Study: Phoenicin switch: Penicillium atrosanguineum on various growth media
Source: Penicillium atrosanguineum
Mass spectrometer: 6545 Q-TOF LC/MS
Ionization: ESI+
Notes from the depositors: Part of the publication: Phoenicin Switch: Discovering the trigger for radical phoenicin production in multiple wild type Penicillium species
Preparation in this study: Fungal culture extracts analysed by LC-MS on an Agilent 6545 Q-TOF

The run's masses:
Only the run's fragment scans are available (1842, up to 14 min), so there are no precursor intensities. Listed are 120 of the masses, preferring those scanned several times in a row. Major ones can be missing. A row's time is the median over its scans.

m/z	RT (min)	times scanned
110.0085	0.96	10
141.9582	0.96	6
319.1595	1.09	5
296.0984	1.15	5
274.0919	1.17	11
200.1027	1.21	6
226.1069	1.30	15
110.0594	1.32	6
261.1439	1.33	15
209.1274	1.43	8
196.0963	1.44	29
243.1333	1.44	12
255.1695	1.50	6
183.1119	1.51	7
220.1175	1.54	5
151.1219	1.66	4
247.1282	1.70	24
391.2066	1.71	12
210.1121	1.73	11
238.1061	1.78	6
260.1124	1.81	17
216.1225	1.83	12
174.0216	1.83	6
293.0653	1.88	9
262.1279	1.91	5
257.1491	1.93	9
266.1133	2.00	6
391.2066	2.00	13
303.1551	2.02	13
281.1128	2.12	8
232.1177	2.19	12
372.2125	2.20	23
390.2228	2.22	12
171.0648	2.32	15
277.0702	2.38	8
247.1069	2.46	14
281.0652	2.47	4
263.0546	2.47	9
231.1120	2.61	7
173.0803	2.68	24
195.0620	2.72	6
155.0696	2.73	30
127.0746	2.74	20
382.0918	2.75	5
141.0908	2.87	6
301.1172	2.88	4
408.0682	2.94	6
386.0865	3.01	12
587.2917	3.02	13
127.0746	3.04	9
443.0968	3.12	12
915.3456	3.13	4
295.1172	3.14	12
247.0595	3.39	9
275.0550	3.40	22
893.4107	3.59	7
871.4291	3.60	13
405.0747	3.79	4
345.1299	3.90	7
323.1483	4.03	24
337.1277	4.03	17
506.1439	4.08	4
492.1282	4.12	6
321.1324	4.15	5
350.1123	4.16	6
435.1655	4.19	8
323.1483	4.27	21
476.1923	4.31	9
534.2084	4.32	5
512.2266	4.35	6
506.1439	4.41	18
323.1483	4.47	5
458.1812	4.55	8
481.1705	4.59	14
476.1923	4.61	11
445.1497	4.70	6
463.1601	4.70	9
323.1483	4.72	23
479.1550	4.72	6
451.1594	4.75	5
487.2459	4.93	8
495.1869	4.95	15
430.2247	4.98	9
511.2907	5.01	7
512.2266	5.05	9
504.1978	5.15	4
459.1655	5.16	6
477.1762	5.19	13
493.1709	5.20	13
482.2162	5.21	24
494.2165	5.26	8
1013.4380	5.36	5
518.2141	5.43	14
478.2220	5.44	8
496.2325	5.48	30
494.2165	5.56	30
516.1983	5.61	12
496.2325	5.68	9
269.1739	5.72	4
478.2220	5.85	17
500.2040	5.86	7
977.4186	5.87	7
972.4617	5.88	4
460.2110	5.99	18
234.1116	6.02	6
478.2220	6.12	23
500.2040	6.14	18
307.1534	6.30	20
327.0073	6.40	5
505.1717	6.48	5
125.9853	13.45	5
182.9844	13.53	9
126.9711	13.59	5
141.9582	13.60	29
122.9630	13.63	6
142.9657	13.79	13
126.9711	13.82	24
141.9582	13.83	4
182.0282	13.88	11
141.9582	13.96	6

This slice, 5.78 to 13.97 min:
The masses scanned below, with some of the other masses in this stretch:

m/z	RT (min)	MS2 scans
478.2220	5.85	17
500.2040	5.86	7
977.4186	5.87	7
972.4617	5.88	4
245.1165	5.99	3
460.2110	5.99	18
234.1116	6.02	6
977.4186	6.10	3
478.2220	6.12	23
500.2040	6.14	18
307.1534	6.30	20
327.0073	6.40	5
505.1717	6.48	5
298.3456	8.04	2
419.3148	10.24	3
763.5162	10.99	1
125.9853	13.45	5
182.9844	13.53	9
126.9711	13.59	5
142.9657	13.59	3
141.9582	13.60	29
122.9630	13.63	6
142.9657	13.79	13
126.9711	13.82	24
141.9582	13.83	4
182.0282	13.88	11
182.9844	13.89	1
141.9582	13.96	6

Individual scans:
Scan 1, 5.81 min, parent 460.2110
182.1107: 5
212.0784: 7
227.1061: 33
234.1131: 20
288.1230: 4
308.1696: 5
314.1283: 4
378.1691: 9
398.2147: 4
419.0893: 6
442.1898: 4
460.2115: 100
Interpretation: Best ion formula, uncertain: C28H30NO5+. Confidence 0.70.
Structure candidates for C28H29NO5 [M+H]+, most likely first: COc1ccc(C(NC(=O)COC(=O)C2(c3ccccc3)CCC2)c2ccc(OC)cc2)cc1: 0.16 | none of these: 0.84
Peaks: 227.1061 C15H15O2+ | 234.1131 C13H16NO3+ | 288.1230 C16H18NO4+ | 378.1691 C23H24NO4+ (C5H6O lost) | 398.2147 C27H28NO2+ (CH2O3 lost) | 460.2115 precursor

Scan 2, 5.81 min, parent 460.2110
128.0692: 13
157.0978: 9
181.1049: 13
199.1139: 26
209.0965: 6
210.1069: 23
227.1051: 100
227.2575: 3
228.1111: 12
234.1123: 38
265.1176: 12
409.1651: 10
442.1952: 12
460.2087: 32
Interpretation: Best ion formula, uncertain: C28H30NO5+. Another ion of the same compound would help confirm this.

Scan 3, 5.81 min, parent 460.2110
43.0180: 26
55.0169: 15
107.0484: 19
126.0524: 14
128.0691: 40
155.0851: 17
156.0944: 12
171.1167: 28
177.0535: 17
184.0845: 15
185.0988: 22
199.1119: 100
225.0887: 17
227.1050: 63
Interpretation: The ion is C28H30NO5+. A better scan would help confirm this. Confidence 0.94.
Peaks: 43.0180 C2H3O+ | 55.0169 C3H3O+ | 107.0484 C7H7O+ | 155.0851 C12H11+ | 156.0944 C12H12+• | 171.1167 C13H15+ | 199.1119 C14H15O+

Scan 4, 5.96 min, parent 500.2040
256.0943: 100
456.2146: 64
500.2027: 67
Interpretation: Best ion formula, uncertain: C28H31NNaO6+. Another ion of the same compound would help confirm this. Confidence 0.71.
Peaks: 256.0943 C13H15NNaO3+ | 456.2146 C27H31NNaO4+ (CO2 lost) | 500.2027 precursor

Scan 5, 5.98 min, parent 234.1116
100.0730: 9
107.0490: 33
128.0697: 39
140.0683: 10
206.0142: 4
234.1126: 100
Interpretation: Ion C13H16NO3+, likely [M+H]+ of C13H15NO3; structure open. Confidence 0.86.
Structure candidates for C13H15NO3 [M+H]+, most likely first: CC(=O)C1CCC(=O)N1Cc1ccccc1O (in silico): 0.06 | CC1(C)CC(=O)N(Cc2ccc(O)cc2)C1=O: 0.04 | none of these: 0.90
Peaks: 107.0490 C7H7O+ | 128.0697 C6H10NO2+ | 234.1126 precursor

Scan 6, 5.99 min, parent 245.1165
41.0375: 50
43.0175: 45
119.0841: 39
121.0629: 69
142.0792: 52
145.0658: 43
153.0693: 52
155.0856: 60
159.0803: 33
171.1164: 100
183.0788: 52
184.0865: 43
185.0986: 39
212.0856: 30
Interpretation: Ion C15H17O3+, likely [M+H]+ of C15H16O3; structure open. Confidence 0.92.
Peaks: 41.0375 C3H5+ | 43.0175 C2H3O+ | 145.0658 C10H9O+ | 153.0693 C12H9+ (C3H8O3 lost) | 155.0856 C12H11+ (C3H6O3 lost) | 159.0803 C11H11O+ (C4H6O2 lost) | 171.1164 C13H15+ (C2H2O3 lost)

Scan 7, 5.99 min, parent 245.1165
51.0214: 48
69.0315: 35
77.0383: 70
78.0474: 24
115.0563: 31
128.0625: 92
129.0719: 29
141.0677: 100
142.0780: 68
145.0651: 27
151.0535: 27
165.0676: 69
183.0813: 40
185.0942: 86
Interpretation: The ion is C15H17O3+. Confidence 0.94.
Peaks: 77.0383 C6H5+ | 78.0474 C6H6+• | 128.0625 C10H8+• | 142.0780 C11H10+• | 145.0651 C10H9O+ | 151.0535 C12H7+ | 183.0813 C13H11O+ (C2H6O2 lost)

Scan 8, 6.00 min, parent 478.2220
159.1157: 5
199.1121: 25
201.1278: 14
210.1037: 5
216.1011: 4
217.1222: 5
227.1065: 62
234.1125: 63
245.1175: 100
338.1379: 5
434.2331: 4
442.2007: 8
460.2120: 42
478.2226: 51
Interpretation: Ion C28H32NO6+, likely [M+H]+ of C28H31NO6; structure open. Confidence 0.80.
Peaks: 199.1121 C14H15O+ | 201.1278 C14H17O+ | 216.1011 C13H14NO2+ | 217.1222 C14H17O2+ | 227.1065 C15H15O2+ | 234.1125 C13H16NO3+ | 245.1175 C15H17O3+ | 338.1379 C20H20NO4+ | 442.2007 C28H28NO4+ (2 H2O lost) | 460.2120 C28H30NO5+ (H2O lost) | 478.2226 precursor

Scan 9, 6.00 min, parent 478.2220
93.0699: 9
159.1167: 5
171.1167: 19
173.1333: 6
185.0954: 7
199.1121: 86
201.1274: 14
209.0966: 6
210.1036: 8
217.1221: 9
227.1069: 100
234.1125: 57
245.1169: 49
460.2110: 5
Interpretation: Ion C28H32NO6+, likely [M+H]+ of C28H31NO6; structure open. Confidence 0.79.
Peaks: 93.0699 C7H9+ | 159.1167 C12H15+ | 171.1167 C13H15+ | 173.1333 C13H17+ | 185.0954 C13H13O+ | 199.1121 C14H15O+ | 201.1274 C14H17O+ | 209.0966 C15H13O+ | 217.1221 C14H17O2+ | 227.1069 C15H15O2+ | 234.1125 C13H16NO3+ | 245.1169 C15H17O3+ | 460.2110 C28H30NO5+ (H2O lost)

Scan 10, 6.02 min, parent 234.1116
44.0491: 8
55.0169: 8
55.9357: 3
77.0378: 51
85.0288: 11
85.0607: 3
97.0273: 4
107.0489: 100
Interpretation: The ion is C13H16NO3+. Confidence 1.00.
Peaks: 44.0491 C2H6N+ | 55.0169 C3H3O+ | 77.0378 C6H5+ | 85.0288 C4H5O2+ | 107.0489 C7H7O+

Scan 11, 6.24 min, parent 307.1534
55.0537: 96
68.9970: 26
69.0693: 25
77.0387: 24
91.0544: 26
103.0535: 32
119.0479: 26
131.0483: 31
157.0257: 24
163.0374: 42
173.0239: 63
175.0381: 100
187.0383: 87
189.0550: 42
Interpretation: Ion C17H23O5+, likely [M+H]+ of C17H22O5; structure open. Confidence 0.91.
Structure candidates for C17H22O5 [M+H]+, most likely first: CCCCCCCC1CC2=CC(=O)C(C(=O)O)=C(O)C2=CO1: 0.15 | none of these: 0.85
Peaks: 55.0537 C4H7+ | 68.9970 C3HO2+ | 69.0693 C5H9+ | 77.0387 C6H5+ | 91.0544 C7H7+ | 103.0535 C8H7+ | 131.0483 C9H7O+ | 175.0381 C10H7O3+ | 189.0550 C11H9O3+

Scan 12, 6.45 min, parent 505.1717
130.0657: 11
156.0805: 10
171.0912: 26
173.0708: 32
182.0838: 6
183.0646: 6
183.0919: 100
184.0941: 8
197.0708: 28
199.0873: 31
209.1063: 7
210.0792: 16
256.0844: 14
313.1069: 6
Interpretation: Ion C26H25N4O7+, likely [M+H]+ of C26H24N4O7; structure open. Confidence 0.90. Likely class: Carboxylic acids and derivatives.
Structure candidates for C26H24N4O7 [M+H]+, most likely first: Tryptoquialanine B, CC(=O)OC(C)c1nc2ccccc2c(=O)n1C1CC2(OC1=O)c1ccccc1N1C(=O)C(C)N(O)C12: 0.18 | CC(=O)ON1C(C)C(=O)N2c3ccccc3C3(CC(n4c(C(C)O)nc5ccccc5c4=O)C(=O)O3)C21 (in silico): 0.08 | none of these: 0.74
Peaks: 130.0657 C9H8N+ | 156.0805 C11H10N+ | 171.0912 C11H11N2+ | 173.0708 C10H9N2O+ | 183.0646 C9H11O4+ | 183.0919 C12H11N2+ | 197.0708 C12H9N2O+ | 199.0873 C12H11N2O+ | 209.1063 C14H13N2+ | 210.0792 C13H10N2O+• | 256.0844 C14H12N2O3+•

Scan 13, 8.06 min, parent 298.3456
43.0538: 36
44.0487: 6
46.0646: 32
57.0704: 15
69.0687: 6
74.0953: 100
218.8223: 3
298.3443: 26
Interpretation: The ion is C20H44N+.

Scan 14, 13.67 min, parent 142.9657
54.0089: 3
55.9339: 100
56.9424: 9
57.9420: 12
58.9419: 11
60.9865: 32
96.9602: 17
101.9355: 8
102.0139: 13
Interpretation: Best ion formula, uncertain: C3H5Cl2O2+. Much of the strong signal is not assigned to this ion.

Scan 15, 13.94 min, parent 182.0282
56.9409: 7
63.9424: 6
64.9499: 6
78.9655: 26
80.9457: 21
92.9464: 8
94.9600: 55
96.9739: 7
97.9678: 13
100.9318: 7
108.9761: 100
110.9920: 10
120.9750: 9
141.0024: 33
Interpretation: Reads as inorganic or metal-containing ion. Confidence 0.80.

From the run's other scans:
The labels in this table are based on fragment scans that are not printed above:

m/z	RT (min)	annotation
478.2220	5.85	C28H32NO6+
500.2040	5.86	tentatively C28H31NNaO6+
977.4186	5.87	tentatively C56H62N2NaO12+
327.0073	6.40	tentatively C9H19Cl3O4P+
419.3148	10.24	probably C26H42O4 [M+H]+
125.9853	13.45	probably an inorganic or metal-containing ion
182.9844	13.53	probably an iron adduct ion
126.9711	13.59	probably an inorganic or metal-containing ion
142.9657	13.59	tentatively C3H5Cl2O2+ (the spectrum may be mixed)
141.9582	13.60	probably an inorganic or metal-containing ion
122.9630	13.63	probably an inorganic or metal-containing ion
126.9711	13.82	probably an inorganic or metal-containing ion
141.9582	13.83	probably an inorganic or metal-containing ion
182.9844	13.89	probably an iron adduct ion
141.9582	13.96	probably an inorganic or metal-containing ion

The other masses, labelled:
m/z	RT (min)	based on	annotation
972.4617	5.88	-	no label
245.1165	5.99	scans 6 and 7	probably C15H16O3 [M+H]+
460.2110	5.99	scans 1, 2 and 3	tentatively C28H30NO5+
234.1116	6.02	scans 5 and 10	probably C13H15NO3 [M+H]+
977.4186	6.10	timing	probably [2M+Na]+ of the molecule that gives 478.2220 (C28H31NO6)
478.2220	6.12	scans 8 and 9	probably C28H31NO6 [M+H]+
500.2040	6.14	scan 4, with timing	probably [M+Na]+ of the molecule that gives 478.2220 (C28H31NO6)
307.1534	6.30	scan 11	probably C17H22O5 [M+H]+
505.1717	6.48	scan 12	probably C26H24N4O7 [M+H]+
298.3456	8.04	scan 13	probably C20H44N+
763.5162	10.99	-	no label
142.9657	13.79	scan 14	tentatively C3H5Cl2O2+ (the spectrum may be mixed)
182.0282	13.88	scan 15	probably an inorganic or metal-containing ion

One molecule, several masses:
- At 6.12 min, 3 masses probably come from one molecule, C28H31NO6: 478.2220 [M+H]+, 500.2040 [M+Na]+ and 977.4186 [2M+Na]+.